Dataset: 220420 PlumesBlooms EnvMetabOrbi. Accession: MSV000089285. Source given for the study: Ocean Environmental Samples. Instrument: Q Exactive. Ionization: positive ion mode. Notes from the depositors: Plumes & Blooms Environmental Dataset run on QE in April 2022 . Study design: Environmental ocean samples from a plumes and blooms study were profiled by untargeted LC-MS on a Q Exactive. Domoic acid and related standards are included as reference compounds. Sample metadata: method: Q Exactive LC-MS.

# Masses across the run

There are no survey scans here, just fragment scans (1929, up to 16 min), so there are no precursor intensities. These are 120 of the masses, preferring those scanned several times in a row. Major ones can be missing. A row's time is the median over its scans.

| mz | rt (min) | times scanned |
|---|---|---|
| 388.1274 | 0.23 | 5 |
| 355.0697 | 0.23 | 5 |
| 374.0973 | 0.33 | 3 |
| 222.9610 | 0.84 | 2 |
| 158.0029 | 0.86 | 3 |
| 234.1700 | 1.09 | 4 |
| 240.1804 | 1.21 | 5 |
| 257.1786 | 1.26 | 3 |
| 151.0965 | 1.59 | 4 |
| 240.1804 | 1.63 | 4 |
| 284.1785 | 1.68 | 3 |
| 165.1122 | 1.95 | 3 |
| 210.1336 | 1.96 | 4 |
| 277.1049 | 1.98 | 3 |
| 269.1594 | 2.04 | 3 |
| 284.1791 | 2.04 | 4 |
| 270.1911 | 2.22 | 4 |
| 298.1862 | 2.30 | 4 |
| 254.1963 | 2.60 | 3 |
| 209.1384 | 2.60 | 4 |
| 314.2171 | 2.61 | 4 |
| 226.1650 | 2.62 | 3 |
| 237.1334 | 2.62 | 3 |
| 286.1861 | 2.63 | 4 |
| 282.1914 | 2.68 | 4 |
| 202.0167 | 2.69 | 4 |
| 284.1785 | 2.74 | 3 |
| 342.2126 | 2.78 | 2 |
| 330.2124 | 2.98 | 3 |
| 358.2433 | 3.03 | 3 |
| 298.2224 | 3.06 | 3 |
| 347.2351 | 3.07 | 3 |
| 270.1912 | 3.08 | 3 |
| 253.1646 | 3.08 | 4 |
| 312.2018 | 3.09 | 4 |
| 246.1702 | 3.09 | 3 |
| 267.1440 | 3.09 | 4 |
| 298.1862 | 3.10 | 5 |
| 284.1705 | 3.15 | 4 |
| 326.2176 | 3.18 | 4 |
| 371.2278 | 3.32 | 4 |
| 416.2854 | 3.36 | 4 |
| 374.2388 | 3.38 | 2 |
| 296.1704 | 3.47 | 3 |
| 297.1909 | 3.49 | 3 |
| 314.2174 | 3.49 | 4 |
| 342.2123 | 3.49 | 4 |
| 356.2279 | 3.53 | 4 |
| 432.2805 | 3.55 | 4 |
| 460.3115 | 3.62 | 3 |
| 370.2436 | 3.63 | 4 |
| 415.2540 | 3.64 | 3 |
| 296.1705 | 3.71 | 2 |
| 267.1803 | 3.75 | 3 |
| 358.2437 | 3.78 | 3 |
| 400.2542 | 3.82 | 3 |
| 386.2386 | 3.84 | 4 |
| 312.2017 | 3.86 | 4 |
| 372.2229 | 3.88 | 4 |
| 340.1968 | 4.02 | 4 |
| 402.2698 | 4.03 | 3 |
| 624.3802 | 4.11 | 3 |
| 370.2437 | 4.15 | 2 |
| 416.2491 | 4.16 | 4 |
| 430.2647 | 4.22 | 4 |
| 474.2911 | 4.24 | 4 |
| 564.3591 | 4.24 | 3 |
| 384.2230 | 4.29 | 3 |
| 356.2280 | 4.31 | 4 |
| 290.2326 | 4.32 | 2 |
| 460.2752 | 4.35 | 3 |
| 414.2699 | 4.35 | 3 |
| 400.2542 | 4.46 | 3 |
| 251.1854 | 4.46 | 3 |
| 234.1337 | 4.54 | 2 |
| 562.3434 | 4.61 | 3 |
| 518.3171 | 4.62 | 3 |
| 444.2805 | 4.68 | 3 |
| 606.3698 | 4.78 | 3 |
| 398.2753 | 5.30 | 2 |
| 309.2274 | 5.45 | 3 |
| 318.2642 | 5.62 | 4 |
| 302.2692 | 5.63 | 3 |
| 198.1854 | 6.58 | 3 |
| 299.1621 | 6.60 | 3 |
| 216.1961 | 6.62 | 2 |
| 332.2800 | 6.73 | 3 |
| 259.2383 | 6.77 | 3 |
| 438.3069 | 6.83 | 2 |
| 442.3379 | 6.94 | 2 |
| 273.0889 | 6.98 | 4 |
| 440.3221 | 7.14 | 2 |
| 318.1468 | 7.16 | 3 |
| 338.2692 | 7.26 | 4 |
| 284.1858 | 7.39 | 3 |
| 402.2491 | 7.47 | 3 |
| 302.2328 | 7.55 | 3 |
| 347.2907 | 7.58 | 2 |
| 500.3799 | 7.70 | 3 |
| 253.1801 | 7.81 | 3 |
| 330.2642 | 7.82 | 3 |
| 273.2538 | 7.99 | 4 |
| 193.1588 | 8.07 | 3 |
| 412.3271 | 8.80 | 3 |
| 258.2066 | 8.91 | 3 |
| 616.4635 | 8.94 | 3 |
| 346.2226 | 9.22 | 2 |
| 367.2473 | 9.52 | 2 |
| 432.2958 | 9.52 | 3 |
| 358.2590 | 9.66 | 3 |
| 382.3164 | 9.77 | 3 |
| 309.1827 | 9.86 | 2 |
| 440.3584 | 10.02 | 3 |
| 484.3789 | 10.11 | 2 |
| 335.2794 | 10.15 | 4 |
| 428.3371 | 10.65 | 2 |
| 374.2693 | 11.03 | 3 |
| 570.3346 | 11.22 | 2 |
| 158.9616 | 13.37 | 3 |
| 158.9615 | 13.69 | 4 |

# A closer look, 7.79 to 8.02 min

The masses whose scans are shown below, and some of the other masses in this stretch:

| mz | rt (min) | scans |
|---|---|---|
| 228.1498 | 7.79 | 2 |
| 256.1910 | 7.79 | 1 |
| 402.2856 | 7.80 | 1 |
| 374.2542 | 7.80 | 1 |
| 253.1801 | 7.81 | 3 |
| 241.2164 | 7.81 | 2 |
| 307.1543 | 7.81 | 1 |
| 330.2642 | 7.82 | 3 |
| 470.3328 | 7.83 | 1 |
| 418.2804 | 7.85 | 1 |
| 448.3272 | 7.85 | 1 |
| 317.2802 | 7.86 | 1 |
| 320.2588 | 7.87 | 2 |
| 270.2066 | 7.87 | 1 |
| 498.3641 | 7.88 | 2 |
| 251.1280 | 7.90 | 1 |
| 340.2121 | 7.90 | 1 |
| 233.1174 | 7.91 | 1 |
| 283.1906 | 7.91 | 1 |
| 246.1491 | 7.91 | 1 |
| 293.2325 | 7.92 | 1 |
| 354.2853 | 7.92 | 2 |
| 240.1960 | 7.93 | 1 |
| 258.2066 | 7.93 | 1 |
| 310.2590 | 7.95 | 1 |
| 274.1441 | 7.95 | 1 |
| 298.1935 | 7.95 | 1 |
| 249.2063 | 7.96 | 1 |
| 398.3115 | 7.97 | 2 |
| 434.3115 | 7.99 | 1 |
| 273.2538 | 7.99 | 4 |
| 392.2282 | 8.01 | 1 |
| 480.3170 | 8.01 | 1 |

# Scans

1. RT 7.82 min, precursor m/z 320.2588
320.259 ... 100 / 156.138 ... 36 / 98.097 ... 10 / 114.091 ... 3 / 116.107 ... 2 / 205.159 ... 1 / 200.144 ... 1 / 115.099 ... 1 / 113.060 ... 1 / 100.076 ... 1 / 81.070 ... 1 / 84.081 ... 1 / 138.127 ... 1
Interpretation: Likely formula C20H33NO2 ([M+H]+, ion C20H34NO2+). (p = 0.99).
Peaks: 98.097 C6H12N+; 114.091 C6H12NO+; 116.107 C6H14NO+; 156.138 C9H18NO+ (loss of C11H16O); 320.259 C20H34NO2+ (precursor)

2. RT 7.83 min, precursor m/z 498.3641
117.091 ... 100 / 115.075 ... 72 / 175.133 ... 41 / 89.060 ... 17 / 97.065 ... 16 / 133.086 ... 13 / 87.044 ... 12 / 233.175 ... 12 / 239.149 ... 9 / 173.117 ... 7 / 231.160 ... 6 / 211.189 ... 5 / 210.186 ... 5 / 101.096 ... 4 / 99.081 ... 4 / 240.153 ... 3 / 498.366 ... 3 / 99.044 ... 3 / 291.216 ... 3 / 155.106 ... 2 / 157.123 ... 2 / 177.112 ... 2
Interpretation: Likely formula C24H48O9 ([M+NH4]+, ion C24H52NO9+). (p = 0.89).
Peaks: 87.044 C4H7O2+; 89.060 C4H9O2+; 97.065 C6H9O+; 115.075 C6H11O2+; 117.091 C6H13O2+; 173.117 C9H17O3+; 175.133 C9H19O3+; 210.186 C13H24NO+; 231.160 C12H23O4+; 233.175 C12H25O4+; 239.149 C10H23O6+; 498.366 C24H52NO9+ (precursor)

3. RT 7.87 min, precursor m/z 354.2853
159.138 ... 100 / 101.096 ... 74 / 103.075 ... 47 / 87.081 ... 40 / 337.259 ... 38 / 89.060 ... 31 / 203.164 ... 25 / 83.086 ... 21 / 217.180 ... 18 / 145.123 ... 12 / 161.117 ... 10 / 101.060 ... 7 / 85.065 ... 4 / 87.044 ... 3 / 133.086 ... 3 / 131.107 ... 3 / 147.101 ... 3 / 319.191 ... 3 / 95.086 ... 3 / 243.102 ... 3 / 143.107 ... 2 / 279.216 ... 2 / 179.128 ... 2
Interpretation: Likely formula C17H36O6 ([M+NH4]+, ion C17H40NO6+). (p = 0.94).
Peaks: 83.086 C6H11+; 85.065 C5H9O+; 87.081 C5H11O+; 89.060 C4H9O2+; 101.060 C5H9O2+; 101.096 C6H13O+; 103.075 C5H11O2+; 145.123 C8H17O2+; 159.138 C9H19O2+; 161.117 C8H17O3+; 337.259 C17H37O6+ (loss of NH3)

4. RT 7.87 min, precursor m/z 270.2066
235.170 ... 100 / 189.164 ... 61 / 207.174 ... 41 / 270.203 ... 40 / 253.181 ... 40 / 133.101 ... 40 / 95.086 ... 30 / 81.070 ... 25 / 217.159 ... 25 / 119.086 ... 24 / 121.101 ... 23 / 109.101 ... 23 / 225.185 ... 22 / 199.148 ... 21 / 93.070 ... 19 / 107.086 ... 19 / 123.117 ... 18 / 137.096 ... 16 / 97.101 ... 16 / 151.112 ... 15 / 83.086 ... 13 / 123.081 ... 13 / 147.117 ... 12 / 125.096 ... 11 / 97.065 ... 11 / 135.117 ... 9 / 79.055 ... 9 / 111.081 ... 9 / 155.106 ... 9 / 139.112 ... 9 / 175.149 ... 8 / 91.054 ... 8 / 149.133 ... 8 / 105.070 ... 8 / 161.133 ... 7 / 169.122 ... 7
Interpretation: Likely formula C15H24O3 ([M+NH4]+, ion C15H28NO3+). (p = 0.97).
Peaks: 79.055 C6H7+ (loss of C9H21NO3); 81.070 C6H9+ (loss of C9H19NO3); 83.086 C6H11+ (loss of C9H17NO3); 91.054 C7H7+; 93.070 C7H9+ (loss of C8H19NO3); 95.086 C7H11+ (loss of C8H17NO3); 97.065 C6H9O+ (loss of C9H19NO2); 97.101 C7H13+ (loss of C8H15NO3); 105.070 C8H9+; 107.086 C8H11+ (loss of C7H17NO3); 109.101 C8H13+ (loss of C7H15NO3); 111.081 C7H11O+ (loss of C8H17NO2); 119.086 C9H11+; 121.101 C9H13+ (loss of C6H15NO3); 123.081 C8H11O+ (loss of C7H17NO2); 123.117 C9H15+ (loss of C6H13NO3); 125.096 C8H13O+ (loss of C7H15NO2); 135.117 C10H15+ (loss of C5H13NO3); 137.096 C9H13O+ (loss of C6H15NO2); 139.112 C9H15O+ (loss of C6H13NO2); 147.117 C11H15+; 149.133 C11H17+ (loss of C4H11NO3); 151.112 C10H15O+ (loss of C5H13NO2); 155.106 C9H15O2+ (loss of C6H13NO); 161.133 C12H17+; 169.122 C10H17O2+ (loss of C5H11NO); 175.149 C13H19+; 189.164 C14H21+; 199.148 C15H19+; 207.174 C14H23O+ (loss of CH5NO2); 217.159 C15H21O+ (loss of 2 H2O + NH3); 225.185 C14H25O2+ (loss of CH3NO); 235.170 C15H23O2+ (loss of H2O + NH3); 253.181 C15H25O3+ (loss of NH3)

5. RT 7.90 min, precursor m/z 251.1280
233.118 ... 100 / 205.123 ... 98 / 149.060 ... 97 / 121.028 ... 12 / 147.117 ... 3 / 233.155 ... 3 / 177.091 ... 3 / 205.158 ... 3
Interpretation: Likely formula C14H18O4 ([M+H]+, ion C14H19O4+). (p = 1.00). Likely class: Organooxygen compounds.
Peaks: 121.028 C7H5O2+ (loss of C7H14O2); 149.060 C9H9O2+ (loss of C5H10O2); 205.123 C13H17O2+ (loss of CH2O2); 233.118 C14H17O3+ (loss of H2O)
Chance of each structure for C14H18O4 [M+H]+: 5-(4-ethoxyphenyl)-3-methyl-5-oxopentanoic acid, CCOc1ccc(C(=O)CC(C)CC(=O)O)cc1 22%; 6-(4-ethoxyphenyl)-6-oxohexanoic acid, CCOc1ccc(C(=O)CCCCC(=O)O)cc1 17%; other 61%

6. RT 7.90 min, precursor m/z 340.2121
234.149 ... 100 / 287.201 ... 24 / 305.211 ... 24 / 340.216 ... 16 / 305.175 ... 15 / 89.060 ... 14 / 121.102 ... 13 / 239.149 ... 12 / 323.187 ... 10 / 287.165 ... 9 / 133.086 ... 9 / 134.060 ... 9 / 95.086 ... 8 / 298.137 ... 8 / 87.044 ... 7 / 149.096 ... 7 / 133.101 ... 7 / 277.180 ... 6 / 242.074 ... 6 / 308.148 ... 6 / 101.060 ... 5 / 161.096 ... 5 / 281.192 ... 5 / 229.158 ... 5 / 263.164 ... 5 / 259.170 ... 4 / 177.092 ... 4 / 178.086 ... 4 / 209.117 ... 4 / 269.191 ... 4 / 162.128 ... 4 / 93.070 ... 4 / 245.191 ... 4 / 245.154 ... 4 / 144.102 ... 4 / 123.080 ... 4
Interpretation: Tentative composition C18H30NO5+. (p = 0.60).
Peaks: 87.044 C4H7O2+; 95.086 C7H11+; 101.060 C5H9O2+; 121.102 C9H13+; 134.060 C8H8NO+; 149.096 C10H13O+ (loss of C8H17NO4); 161.096 C11H13O+ (loss of C7H17NO4); 177.092 C11H13O2+ (loss of C7H17NO3); 178.086 C10H12NO2+ (loss of C8H18O3); 209.117 C12H17O3+ (loss of C6H13NO2); 229.158 C16H21O+; 234.149 C14H20NO2+ (loss of C4H10O3); 259.170 C17H23O2+; 263.164 C16H23O3+ (loss of C2H7NO2); 277.180 C17H25O3+ (loss of CH5NO2); 287.165 C18H23O3+ (loss of 2 H2O + NH3); 305.175 C18H25O4+ (loss of H2O + NH3); 340.216 C18H30NO5+ (precursor)

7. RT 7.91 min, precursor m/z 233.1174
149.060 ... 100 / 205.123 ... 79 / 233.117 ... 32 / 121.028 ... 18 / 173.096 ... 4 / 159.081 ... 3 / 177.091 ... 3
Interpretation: Appears at about the same time as scan 5, and the two masses fit one molecule, C14H18O4, as [M+H]+ there and [M+H-H2O]+ here. So this ion is probably C14H17O3+.
Peaks: 121.028 C7H5O2+ (loss of C7H12O); 149.060 C9H9O2+ (loss of C5H8O); 205.123 C13H17O2+ (loss of CO); 233.117 C14H17O3+ (precursor)

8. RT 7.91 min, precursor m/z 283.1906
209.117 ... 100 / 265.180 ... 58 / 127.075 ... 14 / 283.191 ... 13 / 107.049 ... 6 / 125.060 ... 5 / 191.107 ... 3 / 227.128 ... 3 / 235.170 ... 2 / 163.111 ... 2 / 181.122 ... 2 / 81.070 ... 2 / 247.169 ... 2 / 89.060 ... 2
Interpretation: Likely formula C16H26O4 ([M+H]+, ion C16H27O4+). (p = 0.91).
Peaks: 107.049 C7H7O+ (loss of C9H20O3); 125.060 C7H9O2+ (loss of C9H18O2); 127.075 C7H11O2+ (loss of C9H16O2); 209.117 C12H17O3+ (loss of C4H10O); 265.180 C16H25O3+ (loss of H2O); 283.191 C16H27O4+ (precursor)

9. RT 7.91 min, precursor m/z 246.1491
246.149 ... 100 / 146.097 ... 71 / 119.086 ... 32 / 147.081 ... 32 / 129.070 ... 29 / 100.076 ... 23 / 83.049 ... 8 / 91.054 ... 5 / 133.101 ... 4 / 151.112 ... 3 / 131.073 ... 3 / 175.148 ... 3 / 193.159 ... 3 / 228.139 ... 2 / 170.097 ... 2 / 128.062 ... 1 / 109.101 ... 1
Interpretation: Ion formula C15H20NO2+; adduct and structure open. (p = 0.99).
Peaks: 83.049 C5H7O+ (loss of C10H13NO); 91.054 C7H7+ (loss of C8H13NO2); 100.076 C5H10NO+ (loss of C10H10O); 119.086 C9H11+ (loss of C6H9NO2); 129.070 C10H9+ (loss of C5H11NO2); 146.097 C10H12N+ (loss of C5H8O2); 147.081 C10H11O+ (loss of C5H9NO); 151.112 C10H15O+ (loss of C5H5NO); 175.148 C13H19+ (loss of C2HNO2); 246.149 C15H20NO2+ (precursor)

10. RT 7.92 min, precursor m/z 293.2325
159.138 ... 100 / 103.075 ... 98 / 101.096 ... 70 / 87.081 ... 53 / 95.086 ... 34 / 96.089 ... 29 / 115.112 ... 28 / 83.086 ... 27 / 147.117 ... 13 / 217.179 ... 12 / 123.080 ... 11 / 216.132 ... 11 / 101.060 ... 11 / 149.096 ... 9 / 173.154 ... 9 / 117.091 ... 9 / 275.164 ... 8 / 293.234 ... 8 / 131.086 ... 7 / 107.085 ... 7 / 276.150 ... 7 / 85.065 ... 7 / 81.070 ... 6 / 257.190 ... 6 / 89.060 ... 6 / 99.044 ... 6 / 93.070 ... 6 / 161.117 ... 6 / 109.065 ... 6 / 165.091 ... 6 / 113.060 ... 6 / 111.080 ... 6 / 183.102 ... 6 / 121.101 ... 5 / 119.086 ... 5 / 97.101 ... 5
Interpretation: Likely formula C15H32O5 ([M+H]+, ion C15H33O5+). (p = 0.94).
Peaks: 81.070 C6H9+; 83.086 C6H11+; 85.065 C5H9O+; 87.081 C5H11O+; 89.060 C4H9O2+; 93.070 C7H9+; 95.086 C7H11+; 97.101 C7H13+; 99.044 C5H7O2+; 101.060 C5H9O2+; 101.096 C6H13O+ (loss of C9H20O4); 103.075 C5H11O2+ (loss of C10H22O3); 107.085 C8H11+; 109.065 C7H9O+; 111.080 C7H11O+; 113.060 C6H9O2+; 115.112 C7H15O+ (loss of C8H18O4); 117.091 C6H13O2+ (loss of C9H20O3); 119.086 C9H11+; 121.101 C9H13+; 123.080 C8H11O+; 131.086 C10H11+; 147.117 C11H15+; 149.096 C10H13O+; 159.138 C9H19O2+ (loss of C6H14O3); 161.117 C8H17O3+ (loss of C7H16O2); 173.154 C10H21O2+ (loss of C5H12O3); 217.179 C12H25O3+ (loss of C3H8O2); 293.234 C15H33O5+ (precursor)

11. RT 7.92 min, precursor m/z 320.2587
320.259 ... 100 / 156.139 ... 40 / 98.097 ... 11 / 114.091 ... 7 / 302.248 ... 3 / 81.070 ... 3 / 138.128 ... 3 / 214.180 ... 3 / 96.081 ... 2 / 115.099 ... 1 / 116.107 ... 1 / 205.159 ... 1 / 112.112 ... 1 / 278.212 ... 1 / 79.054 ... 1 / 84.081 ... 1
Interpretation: Likely formula C20H33NO2 ([M+H]+, ion C20H34NO2+). (p = 0.97).
Peaks: 81.070 C6H9+; 96.081 C6H10N+; 98.097 C6H12N+; 114.091 C6H12NO+; 138.128 C9H16N+ (loss of C11H18O2); 156.139 C9H18NO+ (loss of C11H16O); 214.180 C12H24NO2+ (loss of C8H10); 302.248 C20H32NO+ (loss of H2O); 320.259 C20H34NO2+ (precursor)

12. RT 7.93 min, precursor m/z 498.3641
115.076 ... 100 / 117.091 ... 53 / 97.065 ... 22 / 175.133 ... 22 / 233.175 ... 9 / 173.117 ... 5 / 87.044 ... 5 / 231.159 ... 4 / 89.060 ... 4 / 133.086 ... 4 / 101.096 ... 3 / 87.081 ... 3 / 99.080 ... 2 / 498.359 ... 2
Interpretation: Likely formula C24H48O9 ([M+NH4]+, ion C24H52NO9+). (p = 0.92).
Peaks: 87.044 C4H7O2+; 89.060 C4H9O2+; 97.065 C6H9O+; 115.076 C6H11O2+; 117.091 C6H13O2+; 173.117 C9H17O3+; 175.133 C9H19O3+; 231.159 C12H23O4+; 233.175 C12H25O4+; 498.359 C24H52NO9+ (precursor)

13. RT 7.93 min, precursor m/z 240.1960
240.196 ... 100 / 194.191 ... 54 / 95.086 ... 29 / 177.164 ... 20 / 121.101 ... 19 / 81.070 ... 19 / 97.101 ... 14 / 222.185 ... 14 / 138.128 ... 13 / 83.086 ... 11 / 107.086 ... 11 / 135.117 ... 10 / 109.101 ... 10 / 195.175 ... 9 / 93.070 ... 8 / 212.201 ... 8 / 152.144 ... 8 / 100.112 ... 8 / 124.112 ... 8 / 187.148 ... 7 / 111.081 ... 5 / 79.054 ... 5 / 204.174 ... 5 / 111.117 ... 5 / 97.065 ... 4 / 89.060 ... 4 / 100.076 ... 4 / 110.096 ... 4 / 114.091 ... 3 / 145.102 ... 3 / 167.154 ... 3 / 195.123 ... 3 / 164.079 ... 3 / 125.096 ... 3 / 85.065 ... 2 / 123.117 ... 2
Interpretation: Ion formula C14H26NO2+; adduct and structure open. (p = 1.00).
Peaks: 79.054 C6H7+ (loss of C8H19NO2); 81.070 C6H9+ (loss of C8H17NO2); 83.086 C6H11+ (loss of C8H15NO2); 85.065 C5H9O+ (loss of C9H17NO); 93.070 C7H9+ (loss of C7H17NO2); 95.086 C7H11+ (loss of C7H15NO2); 97.065 C6H9O+ (loss of C8H17NO); 97.101 C7H13+ (loss of C7H13NO2); 100.076 C5H10NO+ (loss of C9H16O); 100.112 C6H14N+ (loss of C8H12O2); 107.086 C8H11+ (loss of C6H15NO2); 109.101 C8H13+ (loss of C6H13NO2); 110.096 C7H12N+ (loss of C7H14O2); 111.081 C7H11O+ (loss of C7H15NO); 111.117 C8H15+ (loss of C6H11NO2); 114.091 C6H12NO+ (loss of C8H14O); 121.101 C9H13+ (loss of C5H13NO2); 123.117 C9H15+ (loss of C5H11NO2); 124.112 C8H14N+ (loss of C6H12O2); 125.096 C8H13O+ (loss of C6H13NO); 135.117 C10H15+ (loss of C4H11NO2); 138.128 C9H16N+ (loss of C5H10O2); 145.102 C11H13+; 152.144 C10H18N+ (loss of C4H8O2); 177.164 C13H21+ (loss of CH5NO2); 187.148 C14H19+ (loss of 2 H2O + NH3); 194.191 C13H24N+ (loss of CH2O2); 195.175 C13H23O+ (loss of CH3NO); 204.174 C14H22N+ (loss of 2 H2O); 212.201 C13H26NO+ (loss of CO); 222.185 C14H24NO+ (loss of H2O); 240.196 C14H26NO2+ (precursor)

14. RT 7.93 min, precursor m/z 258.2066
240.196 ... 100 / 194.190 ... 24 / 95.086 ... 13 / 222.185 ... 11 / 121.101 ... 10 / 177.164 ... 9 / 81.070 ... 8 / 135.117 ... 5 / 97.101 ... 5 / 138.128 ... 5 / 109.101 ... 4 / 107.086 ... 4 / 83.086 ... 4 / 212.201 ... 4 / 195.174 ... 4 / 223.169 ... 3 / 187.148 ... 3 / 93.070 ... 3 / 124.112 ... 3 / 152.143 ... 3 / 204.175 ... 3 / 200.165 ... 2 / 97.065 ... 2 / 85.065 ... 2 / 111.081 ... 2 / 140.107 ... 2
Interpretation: Likely formula C14H27NO3 ([M+H]+, ion C14H28NO3+). (p = 0.92).
Peaks: 81.070 C6H9+ (loss of C8H19NO3); 95.086 C7H11+ (loss of C7H17NO3); 97.101 C7H13+ (loss of C7H15NO3); 107.086 C8H11+; 109.101 C8H13+ (loss of C6H15NO3); 121.101 C9H13+; 135.117 C10H15+; 138.128 C9H16N+ (loss of C5H12O3); 177.164 C13H21+; 194.190 C13H24N+ (loss of CH2O2 + H2O); 222.185 C14H24NO+ (loss of 2 H2O); 240.196 C14H26NO2+ (loss of H2O)
Chance of each structure for C14H27NO3 [M+H]+: 14-amino-14-oxotetradecanoic acid, NC(=O)CCCCCCCCCCCCC(=O)O (in silico) 16%; other 84%

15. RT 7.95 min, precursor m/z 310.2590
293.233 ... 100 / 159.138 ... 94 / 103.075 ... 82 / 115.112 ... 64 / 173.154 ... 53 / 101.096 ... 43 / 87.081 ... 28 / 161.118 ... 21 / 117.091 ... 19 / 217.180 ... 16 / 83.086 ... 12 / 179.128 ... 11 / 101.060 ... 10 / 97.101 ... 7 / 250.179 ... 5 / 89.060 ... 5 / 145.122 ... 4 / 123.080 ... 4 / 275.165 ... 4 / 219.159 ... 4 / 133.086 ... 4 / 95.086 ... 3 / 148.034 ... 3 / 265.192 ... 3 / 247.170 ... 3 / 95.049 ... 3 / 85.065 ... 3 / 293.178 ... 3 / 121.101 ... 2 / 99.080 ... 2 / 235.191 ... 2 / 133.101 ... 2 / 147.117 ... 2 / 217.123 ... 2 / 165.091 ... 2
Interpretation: Comes out with scan 10, and the two masses fit one molecule, C15H32O5, as [M+H]+ there and [M+NH4]+ here. So this ion is probably C15H36NO5+.
Peaks: 83.086 C6H11+; 87.081 C5H11O+; 89.060 C4H9O2+; 97.101 C7H13+; 101.060 C5H9O2+; 101.096 C6H13O+; 103.075 C5H11O2+; 115.112 C7H15O+; 117.091 C6H13O2+; 145.122 C8H17O2+; 159.138 C9H19O2+; 161.118 C8H17O3+; 179.128 C8H19O4+ (loss of C7H17NO); 217.180 C12H25O3+; 293.233 C15H33O5+ (loss of NH3)
Chance of each structure for C15H32O5 [M+NH4]+: CCCCOCCCOCCCOCCOCCCO (in silico) 7%; CCCCOCCCOCCCOCCOCCOC (in silico) 4%; other 89%

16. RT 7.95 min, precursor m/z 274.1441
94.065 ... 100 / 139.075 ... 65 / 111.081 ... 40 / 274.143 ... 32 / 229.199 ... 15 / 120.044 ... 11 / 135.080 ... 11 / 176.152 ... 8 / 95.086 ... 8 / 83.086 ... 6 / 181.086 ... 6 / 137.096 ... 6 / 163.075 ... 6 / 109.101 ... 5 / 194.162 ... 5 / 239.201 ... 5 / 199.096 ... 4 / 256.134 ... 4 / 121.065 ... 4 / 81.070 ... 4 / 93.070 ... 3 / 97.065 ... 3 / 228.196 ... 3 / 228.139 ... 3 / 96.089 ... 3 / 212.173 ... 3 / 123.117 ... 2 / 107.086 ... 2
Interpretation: Likely formula C16H19NO3 ([M+H]+, ion C16H20NO3+). (p = 0.83).
Peaks: 83.086 C6H11+ (loss of C10H9NO3); 94.065 C6H8N+ (loss of C10H12O3); 95.086 C7H11+ (loss of C9H9NO3); 109.101 C8H13+ (loss of C8H7NO3); 111.081 C7H11O+ (loss of C9H9NO2); 120.044 C7H6NO+ (loss of C9H14O2); 121.065 C8H9O+ (loss of C8H11NO2); 135.080 C9H11O+ (loss of C7H9NO2); 137.096 C9H13O+ (loss of C7H7NO2); 139.075 C8H11O2+ (loss of C8H9NO); 163.075 C10H11O2+ (loss of C6H9NO); 181.086 C10H13O3+ (loss of C6H7N); 256.134 C16H18NO2+ (loss of H2O); 274.143 C16H20NO3+ (precursor)

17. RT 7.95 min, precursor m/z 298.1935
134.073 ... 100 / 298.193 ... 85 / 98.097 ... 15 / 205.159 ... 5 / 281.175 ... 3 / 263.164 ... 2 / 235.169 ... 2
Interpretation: Likely formula C17H28ClNO ([M+H]+, ion C17H29ClNO+). (p = 0.98).
Peaks: 98.097 C6H12N+; 134.073 C6H13ClN+ (loss of C11H16O); 205.159 C14H21O+ (loss of C3H8ClN); 298.193 C17H29ClNO+ (precursor)

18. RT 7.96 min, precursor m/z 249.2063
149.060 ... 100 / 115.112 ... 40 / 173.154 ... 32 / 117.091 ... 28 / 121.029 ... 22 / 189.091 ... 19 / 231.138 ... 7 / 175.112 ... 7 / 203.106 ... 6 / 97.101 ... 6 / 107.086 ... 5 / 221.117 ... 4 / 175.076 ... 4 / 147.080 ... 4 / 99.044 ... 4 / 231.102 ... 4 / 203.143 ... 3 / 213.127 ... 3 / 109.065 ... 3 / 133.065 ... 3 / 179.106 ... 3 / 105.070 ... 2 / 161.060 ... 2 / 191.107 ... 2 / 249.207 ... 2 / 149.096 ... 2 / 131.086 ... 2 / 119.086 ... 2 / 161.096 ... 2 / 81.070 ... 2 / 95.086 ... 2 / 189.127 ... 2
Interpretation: Likely formula C13H28O4 ([M+H]+, ion C13H29O4+).

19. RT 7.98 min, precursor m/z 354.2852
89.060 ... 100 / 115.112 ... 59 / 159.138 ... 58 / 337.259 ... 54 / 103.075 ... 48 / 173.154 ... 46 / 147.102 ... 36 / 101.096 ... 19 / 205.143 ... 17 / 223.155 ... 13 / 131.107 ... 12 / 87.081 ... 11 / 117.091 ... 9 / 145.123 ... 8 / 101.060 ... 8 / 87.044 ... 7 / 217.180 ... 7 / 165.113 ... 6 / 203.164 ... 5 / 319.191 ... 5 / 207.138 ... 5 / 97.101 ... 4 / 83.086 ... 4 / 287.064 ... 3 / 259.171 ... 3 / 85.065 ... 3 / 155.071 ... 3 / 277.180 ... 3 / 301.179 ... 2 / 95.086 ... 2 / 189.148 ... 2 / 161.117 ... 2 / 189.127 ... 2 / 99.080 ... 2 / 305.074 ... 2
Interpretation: Likely formula C17H36O6 ([M+NH4]+, ion C17H40NO6+). (p = 0.98).
Peaks: 83.086 C6H11+; 87.044 C4H7O2+; 87.081 C5H11O+; 89.060 C4H9O2+; 97.101 C7H13+; 101.060 C5H9O2+; 101.096 C6H13O+; 103.075 C5H11O2+; 115.112 C7H15O+; 117.091 C6H13O2+; 131.107 C7H15O2+; 145.123 C8H17O2+; 147.102 C7H15O3+; 159.138 C9H19O2+; 165.113 C7H17O4+ (loss of C10H23NO2); 173.154 C10H21O2+; 223.155 C10H23O5+ (loss of C7H17NO); 337.259 C17H37O6+ (loss of NH3)

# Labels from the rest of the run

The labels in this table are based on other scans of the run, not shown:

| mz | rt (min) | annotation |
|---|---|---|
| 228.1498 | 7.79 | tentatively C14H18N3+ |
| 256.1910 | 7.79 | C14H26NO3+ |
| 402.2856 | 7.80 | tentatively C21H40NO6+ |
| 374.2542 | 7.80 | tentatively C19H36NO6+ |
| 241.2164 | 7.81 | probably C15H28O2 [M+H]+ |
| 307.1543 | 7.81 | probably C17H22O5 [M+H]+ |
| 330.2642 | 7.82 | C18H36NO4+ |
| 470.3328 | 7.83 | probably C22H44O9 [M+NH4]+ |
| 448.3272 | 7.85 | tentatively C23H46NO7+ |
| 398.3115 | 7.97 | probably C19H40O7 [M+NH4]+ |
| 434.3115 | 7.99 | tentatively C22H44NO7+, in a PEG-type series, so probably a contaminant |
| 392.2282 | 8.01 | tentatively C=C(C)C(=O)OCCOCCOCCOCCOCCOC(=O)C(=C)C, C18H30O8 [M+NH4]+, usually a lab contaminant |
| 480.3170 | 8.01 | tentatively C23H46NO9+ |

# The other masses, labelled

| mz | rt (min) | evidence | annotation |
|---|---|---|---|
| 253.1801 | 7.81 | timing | probably [M+H]+ of the molecule that gives 270.2066 (C15H24O3) |
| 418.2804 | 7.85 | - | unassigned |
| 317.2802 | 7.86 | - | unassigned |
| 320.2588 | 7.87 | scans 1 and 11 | probably C20H33NO2 [M+H]+ |
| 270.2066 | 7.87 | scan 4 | probably C15H24O3 [M+NH4]+ |
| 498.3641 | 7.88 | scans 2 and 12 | probably C24H48O9 [M+NH4]+ |
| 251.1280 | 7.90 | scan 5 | probably C14H18O4 [M+H]+ |
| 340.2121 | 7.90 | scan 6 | tentatively C18H30NO5+ |
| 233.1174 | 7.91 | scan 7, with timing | probably [M+H-H2O]+ of the molecule that gives 251.1280 (C14H18O4) |
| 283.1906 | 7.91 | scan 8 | probably C16H26O4 [M+H]+ |
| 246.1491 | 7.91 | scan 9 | C15H20NO2+ |
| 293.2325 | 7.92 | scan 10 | probably C15H32O5 [M+H]+ |
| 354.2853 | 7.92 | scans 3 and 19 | probably C17H36O6 [M+NH4]+ |
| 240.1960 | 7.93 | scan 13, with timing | probably [M+H-H2O]+ of the molecule that gives 258.2066 (C14H27NO3), in a PEG-type series, so probably a contaminant |
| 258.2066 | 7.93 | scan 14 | probably C14H27NO3 [M+H]+, in a PEG-type series, so probably a contaminant |
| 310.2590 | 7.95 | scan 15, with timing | probably [M+NH4]+ of the molecule that gives 293.2325 (C15H32O5) |
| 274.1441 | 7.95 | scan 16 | probably C16H19NO3 [M+H]+ |
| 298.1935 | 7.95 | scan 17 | probably C17H28ClNO [M+H]+ |
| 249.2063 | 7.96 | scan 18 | probably C13H28O4 [M+H]+ |
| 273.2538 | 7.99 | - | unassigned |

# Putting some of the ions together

- At 7.87 min, 2 masses probably come from one molecule, C15H24O3: 270.2066 [M+NH4]+ and 253.1801 [M+H]+.
- At 7.90 min, 2 masses probably come from one molecule, C14H18O4: 251.1280 [M+H]+ and 233.1174 [M+H-H2O]+.
- At 7.92 min, 2 masses probably come from one molecule, C15H32O5: 293.2325 [M+H]+ and 310.2590 [M+NH4]+.
- At 7.93 min, 2 masses probably come from one molecule, C14H27NO3, in a PEG-type series, so probably a contaminant: 258.2066 [M+H]+ and 240.1960 [M+H-H2O]+.